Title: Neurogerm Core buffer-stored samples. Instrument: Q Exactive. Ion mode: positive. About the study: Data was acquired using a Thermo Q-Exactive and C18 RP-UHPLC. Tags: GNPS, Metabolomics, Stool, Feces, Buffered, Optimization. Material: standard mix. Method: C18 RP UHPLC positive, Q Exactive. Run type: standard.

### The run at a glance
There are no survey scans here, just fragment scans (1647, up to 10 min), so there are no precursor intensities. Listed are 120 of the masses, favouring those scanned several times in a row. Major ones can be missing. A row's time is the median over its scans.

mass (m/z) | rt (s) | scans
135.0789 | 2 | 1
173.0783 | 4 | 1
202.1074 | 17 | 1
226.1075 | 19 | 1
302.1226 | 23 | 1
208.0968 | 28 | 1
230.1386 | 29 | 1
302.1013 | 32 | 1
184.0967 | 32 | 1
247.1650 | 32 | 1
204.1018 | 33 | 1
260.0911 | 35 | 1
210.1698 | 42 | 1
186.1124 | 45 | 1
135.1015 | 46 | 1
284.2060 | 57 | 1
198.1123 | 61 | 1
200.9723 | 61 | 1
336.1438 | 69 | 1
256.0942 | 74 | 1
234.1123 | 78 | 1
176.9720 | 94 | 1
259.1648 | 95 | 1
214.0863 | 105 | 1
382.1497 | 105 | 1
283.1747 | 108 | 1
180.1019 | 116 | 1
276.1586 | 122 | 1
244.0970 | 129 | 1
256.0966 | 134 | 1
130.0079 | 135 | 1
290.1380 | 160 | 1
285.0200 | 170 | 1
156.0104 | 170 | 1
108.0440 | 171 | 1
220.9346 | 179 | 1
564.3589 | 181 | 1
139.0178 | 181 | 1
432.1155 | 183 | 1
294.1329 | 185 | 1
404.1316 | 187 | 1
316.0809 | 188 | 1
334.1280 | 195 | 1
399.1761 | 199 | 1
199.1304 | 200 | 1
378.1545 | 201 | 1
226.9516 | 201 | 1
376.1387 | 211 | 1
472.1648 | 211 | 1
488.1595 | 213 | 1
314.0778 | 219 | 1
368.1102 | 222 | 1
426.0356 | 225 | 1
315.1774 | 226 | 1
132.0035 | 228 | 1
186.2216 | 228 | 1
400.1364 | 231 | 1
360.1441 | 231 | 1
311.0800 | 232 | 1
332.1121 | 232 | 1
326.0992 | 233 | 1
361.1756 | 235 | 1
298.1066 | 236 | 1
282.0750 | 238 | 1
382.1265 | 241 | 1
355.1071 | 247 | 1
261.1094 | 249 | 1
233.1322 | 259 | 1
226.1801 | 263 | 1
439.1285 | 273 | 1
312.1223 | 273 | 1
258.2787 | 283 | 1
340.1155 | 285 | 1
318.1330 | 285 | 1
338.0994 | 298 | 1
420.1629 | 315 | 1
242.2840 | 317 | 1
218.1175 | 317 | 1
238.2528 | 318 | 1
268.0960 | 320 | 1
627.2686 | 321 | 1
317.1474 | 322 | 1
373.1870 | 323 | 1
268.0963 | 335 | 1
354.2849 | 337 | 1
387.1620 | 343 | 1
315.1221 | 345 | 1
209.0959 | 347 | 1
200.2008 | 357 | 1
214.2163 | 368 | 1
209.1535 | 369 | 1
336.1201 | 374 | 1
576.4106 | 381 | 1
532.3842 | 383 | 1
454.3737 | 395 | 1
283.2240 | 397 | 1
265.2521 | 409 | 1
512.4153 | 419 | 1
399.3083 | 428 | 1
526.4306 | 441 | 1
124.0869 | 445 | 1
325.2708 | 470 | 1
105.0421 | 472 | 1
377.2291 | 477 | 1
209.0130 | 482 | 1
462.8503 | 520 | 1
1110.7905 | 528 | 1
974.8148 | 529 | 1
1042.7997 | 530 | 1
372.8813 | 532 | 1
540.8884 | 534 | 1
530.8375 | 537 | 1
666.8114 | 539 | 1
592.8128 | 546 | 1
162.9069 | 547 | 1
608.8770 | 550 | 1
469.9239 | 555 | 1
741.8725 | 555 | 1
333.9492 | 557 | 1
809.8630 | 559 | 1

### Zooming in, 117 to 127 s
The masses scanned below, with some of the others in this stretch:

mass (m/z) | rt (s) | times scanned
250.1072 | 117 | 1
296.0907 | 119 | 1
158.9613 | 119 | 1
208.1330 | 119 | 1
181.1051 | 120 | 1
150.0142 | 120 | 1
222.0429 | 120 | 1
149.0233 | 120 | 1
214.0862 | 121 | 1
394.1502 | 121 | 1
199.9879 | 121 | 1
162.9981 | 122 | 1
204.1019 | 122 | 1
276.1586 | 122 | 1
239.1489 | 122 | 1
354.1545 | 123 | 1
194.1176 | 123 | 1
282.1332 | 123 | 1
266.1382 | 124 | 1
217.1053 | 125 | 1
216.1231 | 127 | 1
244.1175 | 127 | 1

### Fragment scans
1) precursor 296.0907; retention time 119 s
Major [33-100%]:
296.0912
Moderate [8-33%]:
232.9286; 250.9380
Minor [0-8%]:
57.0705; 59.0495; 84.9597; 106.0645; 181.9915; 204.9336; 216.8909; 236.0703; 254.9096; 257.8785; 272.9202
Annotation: Reads as inorganic or metal-containing ion. Confidence 0.80.

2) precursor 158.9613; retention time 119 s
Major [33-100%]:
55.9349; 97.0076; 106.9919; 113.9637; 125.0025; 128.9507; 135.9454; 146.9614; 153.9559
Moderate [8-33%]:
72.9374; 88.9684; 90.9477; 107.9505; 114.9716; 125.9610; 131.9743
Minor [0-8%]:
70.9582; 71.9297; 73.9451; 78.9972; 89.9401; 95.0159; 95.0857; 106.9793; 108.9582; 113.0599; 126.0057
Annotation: Reads as salt cluster ion. Confidence 0.80.

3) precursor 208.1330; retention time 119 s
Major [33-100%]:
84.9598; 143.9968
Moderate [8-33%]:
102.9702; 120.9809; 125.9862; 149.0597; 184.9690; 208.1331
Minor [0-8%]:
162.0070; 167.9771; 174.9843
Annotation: Tentative composition C12H18NO2+. Some main peaks are unassigned, so the spectrum may be mixed.

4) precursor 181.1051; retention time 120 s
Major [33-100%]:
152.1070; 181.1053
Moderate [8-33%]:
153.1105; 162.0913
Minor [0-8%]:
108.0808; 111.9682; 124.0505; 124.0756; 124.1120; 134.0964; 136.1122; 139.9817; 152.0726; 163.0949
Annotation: Composition C10H14NO2+; not identified further. The selected precursor is its M+1 isotope peak. Confidence 0.98.

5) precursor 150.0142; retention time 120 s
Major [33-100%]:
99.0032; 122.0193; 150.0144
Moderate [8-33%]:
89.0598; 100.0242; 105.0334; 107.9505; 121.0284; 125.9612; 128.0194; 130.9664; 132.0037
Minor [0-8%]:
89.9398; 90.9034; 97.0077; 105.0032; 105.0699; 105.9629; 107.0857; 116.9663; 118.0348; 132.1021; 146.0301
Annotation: Losses from the precursor: H2O to 132.0037, CO to 122.0193.

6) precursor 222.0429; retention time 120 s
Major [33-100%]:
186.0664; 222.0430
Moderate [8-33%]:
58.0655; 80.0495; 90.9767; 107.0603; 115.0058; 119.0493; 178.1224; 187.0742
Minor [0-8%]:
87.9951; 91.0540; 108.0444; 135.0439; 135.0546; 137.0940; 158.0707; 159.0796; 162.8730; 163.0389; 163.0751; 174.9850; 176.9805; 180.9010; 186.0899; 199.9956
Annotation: C10H9ClN3O+; most likely C10H8ClN3O as [M+H]+. No structure assigned. Confidence 0.74.
Assigned peaks: 80.0495 C5H6N+; 91.0540 C7H7+; 107.0603 C6H7N2+; 115.0058 C4H4ClN2+; 119.0493 C8H7O+; 158.0707 C9H8N3+; 186.0664 C10H8N3O+; 187.0742 C10H9N3O+•; 222.0430 C10H9ClN3O+ (precursor)

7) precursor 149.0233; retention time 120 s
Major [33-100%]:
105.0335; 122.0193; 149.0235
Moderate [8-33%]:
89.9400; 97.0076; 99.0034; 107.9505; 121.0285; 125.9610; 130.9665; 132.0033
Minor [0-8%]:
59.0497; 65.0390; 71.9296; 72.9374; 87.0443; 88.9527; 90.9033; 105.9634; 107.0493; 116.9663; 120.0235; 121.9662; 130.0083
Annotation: Composition C8H5O3+; not identified further. This scan alone may not settle the call.

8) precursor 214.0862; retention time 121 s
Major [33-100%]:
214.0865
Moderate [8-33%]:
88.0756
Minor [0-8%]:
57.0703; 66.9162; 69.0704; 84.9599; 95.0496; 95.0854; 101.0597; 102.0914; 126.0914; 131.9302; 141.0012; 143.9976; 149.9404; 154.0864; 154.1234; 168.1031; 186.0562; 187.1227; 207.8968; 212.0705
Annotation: Tentative composition C13H12NO2+. This scan alone may not settle the call.

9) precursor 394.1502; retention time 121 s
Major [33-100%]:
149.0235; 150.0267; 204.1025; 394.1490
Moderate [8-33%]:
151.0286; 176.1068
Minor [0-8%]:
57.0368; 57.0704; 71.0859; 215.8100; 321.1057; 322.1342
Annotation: Unassigned.

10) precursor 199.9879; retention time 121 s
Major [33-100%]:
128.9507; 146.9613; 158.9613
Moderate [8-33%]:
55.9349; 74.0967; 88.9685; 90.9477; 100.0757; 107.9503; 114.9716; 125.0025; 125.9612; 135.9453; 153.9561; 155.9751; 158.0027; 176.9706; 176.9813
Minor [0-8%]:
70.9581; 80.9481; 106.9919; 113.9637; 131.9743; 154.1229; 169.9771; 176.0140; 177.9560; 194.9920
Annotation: Reads as inorganic or metal-containing ion. Confidence 0.80.

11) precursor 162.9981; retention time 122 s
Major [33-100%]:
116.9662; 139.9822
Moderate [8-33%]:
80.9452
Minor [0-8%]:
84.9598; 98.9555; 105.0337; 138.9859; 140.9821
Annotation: Reads as inorganic or metal-containing ion. Confidence 0.80.

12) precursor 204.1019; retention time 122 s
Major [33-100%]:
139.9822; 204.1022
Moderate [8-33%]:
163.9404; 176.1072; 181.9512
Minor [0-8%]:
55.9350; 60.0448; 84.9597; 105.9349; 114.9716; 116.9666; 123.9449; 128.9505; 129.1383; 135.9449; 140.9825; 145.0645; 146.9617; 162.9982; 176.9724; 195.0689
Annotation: Tentative composition C12H14NO2+.

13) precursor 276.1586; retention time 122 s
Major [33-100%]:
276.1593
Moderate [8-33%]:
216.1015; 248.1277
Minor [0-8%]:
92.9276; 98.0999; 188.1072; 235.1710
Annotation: Tentative composition C16H22NO3+. Confidence 0.57.
Assigned peaks: 188.1072 C12H14NO+; 216.1015 C13H14NO2+; 248.1277 C14H18NO3+; 276.1593 C16H22NO3+ (precursor)

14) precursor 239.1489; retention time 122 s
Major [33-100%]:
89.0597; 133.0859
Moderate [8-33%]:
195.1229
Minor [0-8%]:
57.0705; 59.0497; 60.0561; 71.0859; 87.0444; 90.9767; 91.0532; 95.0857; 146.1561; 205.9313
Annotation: Likely pentaethylene glycol, OCCOCCOCCOCCOCCO or a close isomer (C10H22O6, [M+H]+). Confidence 0.81. Likely class: Organooxygen compounds.
Chance of each structure for C10H22O6 [M+H]+: pentaethylene glycol, OCCOCCOCCOCCOCCO 0.43; other 0.57
Assigned peaks: 57.0705 C4H9+; 59.0497 C3H7O+; 87.0444 C4H7O2+; 89.0597 C4H9O2+; 95.0857 C7H11+; 133.0859 C6H13O3+; 195.1229 C8H19O5+

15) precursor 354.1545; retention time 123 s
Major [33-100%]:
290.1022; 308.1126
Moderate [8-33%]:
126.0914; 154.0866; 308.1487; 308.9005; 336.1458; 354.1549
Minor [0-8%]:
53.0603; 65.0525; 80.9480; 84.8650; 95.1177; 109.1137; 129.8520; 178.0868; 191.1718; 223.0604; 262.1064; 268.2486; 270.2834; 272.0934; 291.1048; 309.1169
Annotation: C17H24NO7+; most likely C17H23NO7 as [M+H]+. No structure assigned. Confidence 0.92.
Assigned peaks: 126.0914 C7H12NO+; 154.0866 C8H12NO2+; 178.0868 C10H12NO2+; 223.0604 C11H11O5+; 262.1064 C14H16NO4+; 290.1022 C15H16NO5+; 308.1126 C15H18NO6+; 308.1487 C16H22NO5+; 336.1458 C17H22NO6+; 354.1549 C17H24NO7+ (precursor)

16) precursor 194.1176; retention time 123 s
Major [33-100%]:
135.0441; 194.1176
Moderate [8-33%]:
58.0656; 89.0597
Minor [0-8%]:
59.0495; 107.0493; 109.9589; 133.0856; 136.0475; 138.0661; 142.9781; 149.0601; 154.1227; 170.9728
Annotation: Composition C11H16NO2+; not identified further. Confidence 0.99.
Chance of each structure for C11H16NO2 [M]+: (4-carboxyphenyl)methyl-trimethylazanium, C[N+](C)(C)Cc1ccc(C(=O)O)cc1 0.15; C[N+](C)(C)CC(=O)c1ccc(O)cc1 (in silico) 0.07; other 0.78
Assigned peaks: 58.0656 C3H8N+; 59.0495 C3H7O+; 107.0493 C7H7O+; 135.0441 C8H7O2+; 149.0601 C9H9O2+; 194.1176 C11H16NO2+ (precursor)

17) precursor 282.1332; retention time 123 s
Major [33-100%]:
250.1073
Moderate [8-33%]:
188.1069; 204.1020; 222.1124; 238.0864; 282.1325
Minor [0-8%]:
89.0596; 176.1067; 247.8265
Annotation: C14H20NO5+; most likely C14H19NO5 as [M+H]+. No structure assigned. Confidence 0.88.
Assigned peaks: 176.1067 C11H14NO+; 188.1069 C12H14NO+; 204.1020 C12H14NO2+; 222.1124 C12H16NO3+; 250.1073 C13H16NO4+; 282.1325 C14H20NO5+ (precursor)

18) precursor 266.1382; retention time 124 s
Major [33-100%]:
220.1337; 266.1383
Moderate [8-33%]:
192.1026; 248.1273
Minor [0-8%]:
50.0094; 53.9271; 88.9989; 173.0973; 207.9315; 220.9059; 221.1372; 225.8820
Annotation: Composition C14H20NO4+; not identified further. Confidence 1.00.
Assigned peaks: 192.1026 C11H14NO2+; 220.1337 C13H18NO2+; 248.1273 C14H18NO3+; 266.1383 C14H20NO4+ (precursor)

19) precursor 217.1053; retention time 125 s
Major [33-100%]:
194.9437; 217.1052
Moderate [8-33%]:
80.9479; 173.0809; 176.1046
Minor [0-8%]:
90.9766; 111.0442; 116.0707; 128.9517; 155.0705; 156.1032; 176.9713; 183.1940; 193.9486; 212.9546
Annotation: Unknown.

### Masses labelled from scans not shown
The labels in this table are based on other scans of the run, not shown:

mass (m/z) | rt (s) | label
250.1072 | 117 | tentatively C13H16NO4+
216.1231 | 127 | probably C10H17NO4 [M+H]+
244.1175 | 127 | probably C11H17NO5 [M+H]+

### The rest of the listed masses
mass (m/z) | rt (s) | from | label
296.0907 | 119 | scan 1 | probably an inorganic or metal-containing ion
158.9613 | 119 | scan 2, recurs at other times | probably a salt cluster ion (perhaps background, or a peak's tail)
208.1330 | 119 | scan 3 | tentatively C12H18NO2+ (the spectrum may be mixed)
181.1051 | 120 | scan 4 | perhaps an isotope peak of C10H14NO2+
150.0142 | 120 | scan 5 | no label
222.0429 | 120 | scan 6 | probably C10H8ClN3O [M+H]+
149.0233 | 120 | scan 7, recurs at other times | probably C8H5O3+ (perhaps background, or a peak's tail)
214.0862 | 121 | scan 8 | tentatively C13H12NO2+
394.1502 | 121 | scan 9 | no label
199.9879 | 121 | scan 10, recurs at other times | probably an inorganic or metal-containing ion (perhaps background, or a peak's tail)
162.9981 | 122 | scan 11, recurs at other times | probably an inorganic or metal-containing ion (perhaps background, or a peak's tail)
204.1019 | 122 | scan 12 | tentatively C12H14NO2+
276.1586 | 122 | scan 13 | tentatively C16H22NO3+
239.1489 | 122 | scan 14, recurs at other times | likely pentaethylene glycol or an isomer, C10H22O6 [M+H]+, usually a lab contaminant (perhaps background, or a peak's tail)
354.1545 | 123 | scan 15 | probably C17H23NO7 [M+H]+
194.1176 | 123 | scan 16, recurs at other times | C11H16NO2+ (perhaps background, or a peak's tail)
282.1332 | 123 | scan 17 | probably C14H19NO5 [M+H]+
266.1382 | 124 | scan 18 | C14H20NO4+
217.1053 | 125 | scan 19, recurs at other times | no label (perhaps background, or a peak's tail)